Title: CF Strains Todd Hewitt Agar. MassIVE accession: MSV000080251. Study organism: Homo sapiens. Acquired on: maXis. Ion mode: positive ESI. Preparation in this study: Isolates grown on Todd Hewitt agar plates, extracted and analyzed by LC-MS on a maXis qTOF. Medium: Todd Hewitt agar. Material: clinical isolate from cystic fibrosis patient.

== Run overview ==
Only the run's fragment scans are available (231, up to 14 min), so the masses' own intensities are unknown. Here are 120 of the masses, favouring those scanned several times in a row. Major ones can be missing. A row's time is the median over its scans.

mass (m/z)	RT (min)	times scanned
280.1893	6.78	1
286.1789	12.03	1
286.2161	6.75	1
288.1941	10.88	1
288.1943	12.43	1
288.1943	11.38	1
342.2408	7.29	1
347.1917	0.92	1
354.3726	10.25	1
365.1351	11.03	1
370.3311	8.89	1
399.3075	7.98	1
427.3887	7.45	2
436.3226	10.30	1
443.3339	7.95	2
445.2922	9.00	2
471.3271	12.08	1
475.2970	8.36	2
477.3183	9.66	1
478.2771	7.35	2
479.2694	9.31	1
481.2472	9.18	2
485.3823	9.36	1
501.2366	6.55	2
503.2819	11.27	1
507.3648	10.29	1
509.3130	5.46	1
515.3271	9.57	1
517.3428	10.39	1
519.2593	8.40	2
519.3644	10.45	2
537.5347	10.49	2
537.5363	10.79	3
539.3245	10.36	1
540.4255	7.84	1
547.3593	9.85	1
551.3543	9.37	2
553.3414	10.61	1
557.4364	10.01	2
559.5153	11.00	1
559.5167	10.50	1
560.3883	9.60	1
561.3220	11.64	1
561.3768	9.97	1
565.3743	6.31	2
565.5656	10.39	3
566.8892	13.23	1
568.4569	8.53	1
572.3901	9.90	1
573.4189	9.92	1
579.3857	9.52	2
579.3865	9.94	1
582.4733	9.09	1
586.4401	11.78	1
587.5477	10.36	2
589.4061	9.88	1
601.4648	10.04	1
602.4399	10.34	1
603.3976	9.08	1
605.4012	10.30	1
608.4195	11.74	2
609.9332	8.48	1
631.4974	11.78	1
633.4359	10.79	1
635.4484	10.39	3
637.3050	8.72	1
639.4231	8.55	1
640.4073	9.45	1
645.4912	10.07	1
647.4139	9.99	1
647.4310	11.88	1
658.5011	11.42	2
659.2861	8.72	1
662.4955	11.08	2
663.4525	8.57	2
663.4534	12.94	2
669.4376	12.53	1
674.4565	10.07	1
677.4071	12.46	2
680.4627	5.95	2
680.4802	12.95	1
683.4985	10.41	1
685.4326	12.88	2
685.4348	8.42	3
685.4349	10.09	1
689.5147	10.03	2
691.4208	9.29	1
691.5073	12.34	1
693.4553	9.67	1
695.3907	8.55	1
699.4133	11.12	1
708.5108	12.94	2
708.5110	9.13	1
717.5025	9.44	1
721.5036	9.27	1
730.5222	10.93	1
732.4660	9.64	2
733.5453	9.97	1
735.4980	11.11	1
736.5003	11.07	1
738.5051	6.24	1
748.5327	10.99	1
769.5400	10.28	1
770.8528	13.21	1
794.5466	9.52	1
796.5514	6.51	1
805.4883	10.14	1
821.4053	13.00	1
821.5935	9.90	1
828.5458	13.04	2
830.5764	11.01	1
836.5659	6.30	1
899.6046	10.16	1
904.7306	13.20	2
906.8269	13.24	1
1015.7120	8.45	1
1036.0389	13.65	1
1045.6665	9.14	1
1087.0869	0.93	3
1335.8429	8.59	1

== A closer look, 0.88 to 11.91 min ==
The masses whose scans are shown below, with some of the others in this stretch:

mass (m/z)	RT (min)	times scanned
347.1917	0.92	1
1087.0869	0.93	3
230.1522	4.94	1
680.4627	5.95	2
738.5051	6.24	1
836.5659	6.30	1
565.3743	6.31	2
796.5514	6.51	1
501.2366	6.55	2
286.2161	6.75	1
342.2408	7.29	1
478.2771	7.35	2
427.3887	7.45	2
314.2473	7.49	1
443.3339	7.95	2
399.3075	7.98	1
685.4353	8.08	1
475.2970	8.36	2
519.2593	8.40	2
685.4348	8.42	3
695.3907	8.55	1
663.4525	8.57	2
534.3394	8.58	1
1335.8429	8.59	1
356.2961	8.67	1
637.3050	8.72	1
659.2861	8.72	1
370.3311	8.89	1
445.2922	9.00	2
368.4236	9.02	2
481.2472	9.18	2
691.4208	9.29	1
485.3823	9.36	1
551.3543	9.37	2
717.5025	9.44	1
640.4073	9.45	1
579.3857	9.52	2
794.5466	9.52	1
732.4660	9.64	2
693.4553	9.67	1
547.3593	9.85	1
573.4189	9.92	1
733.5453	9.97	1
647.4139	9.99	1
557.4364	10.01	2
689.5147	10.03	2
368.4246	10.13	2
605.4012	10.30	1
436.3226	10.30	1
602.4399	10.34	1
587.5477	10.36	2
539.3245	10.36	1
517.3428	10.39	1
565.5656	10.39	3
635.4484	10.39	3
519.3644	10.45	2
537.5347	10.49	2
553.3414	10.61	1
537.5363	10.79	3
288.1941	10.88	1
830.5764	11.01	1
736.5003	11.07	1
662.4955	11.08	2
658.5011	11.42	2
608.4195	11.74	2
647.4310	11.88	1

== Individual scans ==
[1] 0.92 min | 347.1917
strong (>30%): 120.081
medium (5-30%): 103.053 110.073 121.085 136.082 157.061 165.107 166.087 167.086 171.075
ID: Tentative composition C14H27N4O6+. This spectrum alone may not be enough to confirm it.
Candidates for C14H26N4O6 [M+H]+, with the chance of each:
0.21 Ile-Asn-Thr, CCC(C)C(N)C(=O)NC(CC(N)=O)C(=O)NC(C(=O)O)C(C)O
0.79 something else
Peak formulas, by exact mass:
103.053 C8H7+
120.081 C8H10N+
157.061 C6H9N2O3+ loss of C8H18N2O3
166.087 C9H12NO2+ loss of C5H15N3O4
171.075 C7H11N2O3+ loss of C7H16N2O3

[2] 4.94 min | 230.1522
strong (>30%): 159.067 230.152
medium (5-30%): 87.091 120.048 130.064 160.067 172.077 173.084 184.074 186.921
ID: Tentative composition C15H20NO+.

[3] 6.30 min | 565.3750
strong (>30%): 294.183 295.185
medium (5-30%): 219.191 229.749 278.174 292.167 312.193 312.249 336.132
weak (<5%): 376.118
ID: Tentative composition C36H50N2NaO2+. This ion alone may not settle the call.

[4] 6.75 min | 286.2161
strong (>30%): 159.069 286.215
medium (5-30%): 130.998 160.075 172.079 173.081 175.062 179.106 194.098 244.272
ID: Tentative composition C19H28NO+.

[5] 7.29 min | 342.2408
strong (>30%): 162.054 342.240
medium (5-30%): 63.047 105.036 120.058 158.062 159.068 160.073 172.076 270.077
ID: Ion formula C22H32NO2+; adduct and structure open. This scan alone may not settle the call. Some main peaks are unassigned, so the spectrum may be mixed.

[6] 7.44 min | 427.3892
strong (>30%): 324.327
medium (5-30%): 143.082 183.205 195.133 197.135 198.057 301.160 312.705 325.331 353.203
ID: Tentative composition C25H51N2O3+.
Candidates for C25H50N2O3 [M+H]+, with the chance of each:
0.38 carboxymethyl-dimethyl-[3-(octadecanoylamino)propyl]azanium, CCCCCCCCCCCCCCCCCC(=O)NCCC[N+](C)(C)CC(=O)[O-]
0.04 CC(C)CCCCCCCCCCCCCCC(=O)NCCC[N+](C)(C)CC(=O)[O-]
0.58 something else
Peak formulas, by exact mass:
143.082 C6H11N2O2+
324.327 C21H42NO+ loss of C4H9NO2

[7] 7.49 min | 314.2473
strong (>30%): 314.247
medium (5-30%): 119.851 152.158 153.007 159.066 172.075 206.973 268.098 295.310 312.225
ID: Ion formula C21H32NO+; adduct and structure open. This scan alone may not settle the call.

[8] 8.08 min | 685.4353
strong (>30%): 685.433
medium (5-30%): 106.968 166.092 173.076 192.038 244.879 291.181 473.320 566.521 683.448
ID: Ion formula C42H63NaO4P+; adduct and structure open. This ion alone may not settle the call.

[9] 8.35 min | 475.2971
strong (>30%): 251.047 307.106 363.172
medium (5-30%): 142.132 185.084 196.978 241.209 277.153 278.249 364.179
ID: Tentative composition C28H44O4P+.
Candidates for C28H43O4P [M+H]+, with the chance of each:
0.19 CC(C)(C)CC(C)(C)c1ccc(OP(=O)(O)Oc2ccc(C(C)(C)CC(C)(C)C)cc2)cc1
0.06 bis(4-tert-butylphenyl) 2-ethylhexyl phosphate, CCCCC(CC)COP(=O)(Oc1ccc(C(C)(C)C)cc1)Oc1ccc(C(C)(C)C)cc1
0.06 bis(2,4-ditert-butylphenyl) hydrogen phosphate, CC(C)(C)c1ccc(OP(=O)(O)Oc2ccc(C(C)(C)C)cc2C(C)(C)C)c(C(C)(C)C)c1
0.04 bis(4-octylphenyl) hydrogen phosphate, CCCCCCCCc1ccc(OP(=O)(O)Oc2ccc(CCCCCCCC)cc2)cc1
0.65 something else
Peak formulas, by exact mass:
277.153 C13H26O4P+ loss of C15H18
307.106 C16H20O4P+ loss of C12H24
363.172 C20H28O4P+ loss of C8H16

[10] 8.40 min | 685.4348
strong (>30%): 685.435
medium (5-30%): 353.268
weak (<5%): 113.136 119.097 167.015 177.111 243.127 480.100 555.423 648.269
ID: Ion formula C42H63NaO4P+; adduct and structure open. This ion alone may not settle the call.

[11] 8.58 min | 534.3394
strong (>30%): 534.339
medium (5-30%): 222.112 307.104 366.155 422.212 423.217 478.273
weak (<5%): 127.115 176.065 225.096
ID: Neutral losses: C4H8 to 478.273.

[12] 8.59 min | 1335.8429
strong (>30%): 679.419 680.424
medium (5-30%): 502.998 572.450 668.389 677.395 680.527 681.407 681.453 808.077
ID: Tentative composition C78H120NaO16+. This ion alone may not settle the call. Some main peaks are unassigned, so the spectrum may be mixed.

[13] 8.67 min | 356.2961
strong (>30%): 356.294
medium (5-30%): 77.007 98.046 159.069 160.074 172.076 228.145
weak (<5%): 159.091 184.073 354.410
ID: Ion formula C24H38NO+; adduct and structure open. This scan alone may not settle the call.

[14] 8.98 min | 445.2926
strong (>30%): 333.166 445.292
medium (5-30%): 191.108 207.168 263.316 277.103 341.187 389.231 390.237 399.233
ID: Tentative composition C25H42NaO5+. This ion alone may not settle the call.

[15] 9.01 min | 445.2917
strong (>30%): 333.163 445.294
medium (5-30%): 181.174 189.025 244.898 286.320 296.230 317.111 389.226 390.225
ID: Tentative composition C25H42NaO5+. This ion alone may not settle the call.

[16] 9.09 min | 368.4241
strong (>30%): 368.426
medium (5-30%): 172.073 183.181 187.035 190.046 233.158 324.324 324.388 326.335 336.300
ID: Tentative composition C25H54N+. This scan alone may not settle the call. Some main peaks are unassigned, so the spectrum may be mixed.

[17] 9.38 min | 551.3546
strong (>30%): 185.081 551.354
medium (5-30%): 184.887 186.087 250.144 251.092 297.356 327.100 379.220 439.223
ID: Tentative composition C29H52NaO8+. This scan alone may not settle the call.

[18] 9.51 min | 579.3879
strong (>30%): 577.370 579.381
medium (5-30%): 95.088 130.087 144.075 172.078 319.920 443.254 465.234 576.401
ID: By mass alone: 144.075 C5H10N3O2+, 130.087 C6H12NO2+.

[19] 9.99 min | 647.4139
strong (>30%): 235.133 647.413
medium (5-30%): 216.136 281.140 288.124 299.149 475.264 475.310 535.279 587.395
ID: Unknown.

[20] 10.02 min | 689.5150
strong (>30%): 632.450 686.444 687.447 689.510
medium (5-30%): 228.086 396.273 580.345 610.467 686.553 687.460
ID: Tentative composition C38H74O8P+. This scan alone may not settle the call.

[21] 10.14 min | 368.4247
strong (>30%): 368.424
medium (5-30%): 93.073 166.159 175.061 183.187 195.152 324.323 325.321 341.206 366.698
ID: Tentative composition C25H54N+. This scan alone may not settle the call.

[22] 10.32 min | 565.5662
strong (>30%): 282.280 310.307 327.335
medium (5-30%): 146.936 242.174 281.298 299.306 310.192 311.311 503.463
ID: Tentative composition C36H73N2O2+.

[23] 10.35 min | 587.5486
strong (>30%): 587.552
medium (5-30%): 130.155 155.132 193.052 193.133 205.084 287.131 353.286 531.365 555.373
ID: Tentative composition C36H72N2NaO2+. This ion alone may not settle the call.

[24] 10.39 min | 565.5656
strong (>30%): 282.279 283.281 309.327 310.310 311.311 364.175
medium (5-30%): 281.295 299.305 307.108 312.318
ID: Tentative composition C36H73N2O2+.
Candidates for C36H72N2O2 [M+H]+, with the chance of each:
0.29 N-[2-(hexadecanoylamino)ethyl]octadecanamide, CCCCCCCCCCCCCCCCCC(=O)NCCNC(=O)CCCCCCCCCCCCCCC
0.03 N-[4-(hexadecanoylamino)butyl]hexadecanamide, CCCCCCCCCCCCCCCC(=O)NCCCCNC(=O)CCCCCCCCCCCCCCC
0.68 something else
Peak formulas, by exact mass:
281.295 C18H37N2+
282.279 C18H36NO+
299.305 C18H39N2O+
309.327 C20H41N2+
310.310 C20H40NO+

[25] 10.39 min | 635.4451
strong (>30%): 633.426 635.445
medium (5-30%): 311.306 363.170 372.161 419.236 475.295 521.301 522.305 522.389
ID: Ranked ion formulas (unconfirmed): C37H64O6P+, score 0.08.

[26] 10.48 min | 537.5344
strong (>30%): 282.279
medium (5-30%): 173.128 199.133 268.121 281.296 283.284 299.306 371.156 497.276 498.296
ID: [M+H]+ of C34H68N2O2; a weak lead is N-[2-(hexadecanoylamino)ethyl]hexadecanamide, CCCCCCCCCCCCCCCC(=O)NCCNC(=O)CCCCCCCCCCCCCCC or something close to it. Class: Fatty Acyls.
Peak formulas, by exact mass:
173.128 C8H17N2O2+
281.296 C18H37N2+
282.279 C18H36NO+
299.306 C18H39N2O+

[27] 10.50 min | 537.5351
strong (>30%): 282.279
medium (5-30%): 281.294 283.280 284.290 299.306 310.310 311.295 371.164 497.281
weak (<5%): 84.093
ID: C34H69N2O2+; most likely C34H68N2O2 as [M+H]+. No structure assigned.
Candidates for C34H68N2O2 [M+H]+, with the chance of each:
0.38 N-[2-(hexadecanoylamino)ethyl]hexadecanamide, CCCCCCCCCCCCCCCC(=O)NCCNC(=O)CCCCCCCCCCCCCCC
0.04 2-hexyl-N-[2-(2-hexyldecanoylamino)ethyl]decanamide, CCCCCCCCC(CCCCCC)C(=O)NCCNC(=O)C(CCCCCC)CCCCCCCC
0.58 something else
Peak formulas, by exact mass:
281.294 C18H37N2+
282.279 C18H36NO+
299.306 C18H39N2O+
310.310 C20H40NO+
311.295 C20H39O2+

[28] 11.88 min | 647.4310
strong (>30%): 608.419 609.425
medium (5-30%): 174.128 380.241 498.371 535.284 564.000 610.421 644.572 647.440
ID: By mass alone: 174.128 C12H16N+.

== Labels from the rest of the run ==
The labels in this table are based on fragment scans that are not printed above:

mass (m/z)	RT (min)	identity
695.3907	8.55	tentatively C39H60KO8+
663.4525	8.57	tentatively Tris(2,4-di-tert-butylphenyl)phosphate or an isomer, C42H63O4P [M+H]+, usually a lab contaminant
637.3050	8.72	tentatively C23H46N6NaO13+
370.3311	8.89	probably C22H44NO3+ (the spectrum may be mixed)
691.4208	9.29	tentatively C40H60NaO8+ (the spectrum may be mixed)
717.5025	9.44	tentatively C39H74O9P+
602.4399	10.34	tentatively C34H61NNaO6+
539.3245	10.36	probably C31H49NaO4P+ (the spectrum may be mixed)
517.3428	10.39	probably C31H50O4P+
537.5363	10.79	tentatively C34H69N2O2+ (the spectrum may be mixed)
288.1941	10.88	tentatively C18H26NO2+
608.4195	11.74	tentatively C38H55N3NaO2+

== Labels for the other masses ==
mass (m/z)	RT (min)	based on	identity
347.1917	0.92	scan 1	tentatively C14H27N4O6+
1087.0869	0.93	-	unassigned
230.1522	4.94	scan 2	tentatively C15H20NO+
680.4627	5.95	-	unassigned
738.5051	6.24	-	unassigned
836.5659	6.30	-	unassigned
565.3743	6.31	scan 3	tentatively C36H50N2NaO2+
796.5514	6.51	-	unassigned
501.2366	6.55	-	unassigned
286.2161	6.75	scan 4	tentatively C19H28NO+
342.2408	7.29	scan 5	probably C22H32NO2+ (the spectrum may be mixed)
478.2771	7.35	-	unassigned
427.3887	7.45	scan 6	tentatively C25H51N2O3+
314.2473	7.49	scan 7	probably C21H32NO+
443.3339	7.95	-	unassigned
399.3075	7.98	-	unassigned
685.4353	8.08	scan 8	probably C42H63NaO4P+
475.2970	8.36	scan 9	tentatively C28H44O4P+
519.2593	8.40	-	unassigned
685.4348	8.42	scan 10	probably C42H63NaO4P+
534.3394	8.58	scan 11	unassigned
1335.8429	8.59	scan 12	tentatively C78H120NaO16+ (the spectrum may be mixed)
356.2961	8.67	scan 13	probably C24H38NO+
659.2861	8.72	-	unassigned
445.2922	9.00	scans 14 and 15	tentatively C25H42NaO5+
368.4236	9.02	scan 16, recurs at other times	tentatively C25H54N+ (the spectrum may be mixed) (perhaps background, or a peak's tail)
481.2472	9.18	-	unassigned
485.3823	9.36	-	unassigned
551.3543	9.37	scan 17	tentatively C29H52NaO8+
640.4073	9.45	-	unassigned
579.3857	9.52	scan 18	unassigned
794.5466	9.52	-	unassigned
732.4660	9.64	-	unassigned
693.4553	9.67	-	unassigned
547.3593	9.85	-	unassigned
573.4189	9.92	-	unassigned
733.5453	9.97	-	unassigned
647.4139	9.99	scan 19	unassigned
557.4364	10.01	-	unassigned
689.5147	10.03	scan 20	tentatively C38H74O8P+
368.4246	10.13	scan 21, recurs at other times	tentatively C25H54N+ (perhaps background, or a peak's tail)
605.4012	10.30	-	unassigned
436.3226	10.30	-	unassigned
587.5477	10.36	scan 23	tentatively C36H72N2NaO2+
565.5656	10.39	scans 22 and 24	tentatively C36H73N2O2+
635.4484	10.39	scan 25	unassigned
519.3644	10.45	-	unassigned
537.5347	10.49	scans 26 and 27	tentatively N-[2-(hexadecanoylamino)ethyl]hexadecanamide or an isomer, C34H68N2O2 [M+H]+, usually a lab contaminant
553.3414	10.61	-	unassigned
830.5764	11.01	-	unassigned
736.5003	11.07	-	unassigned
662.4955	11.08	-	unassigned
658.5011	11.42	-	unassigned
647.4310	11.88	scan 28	unassigned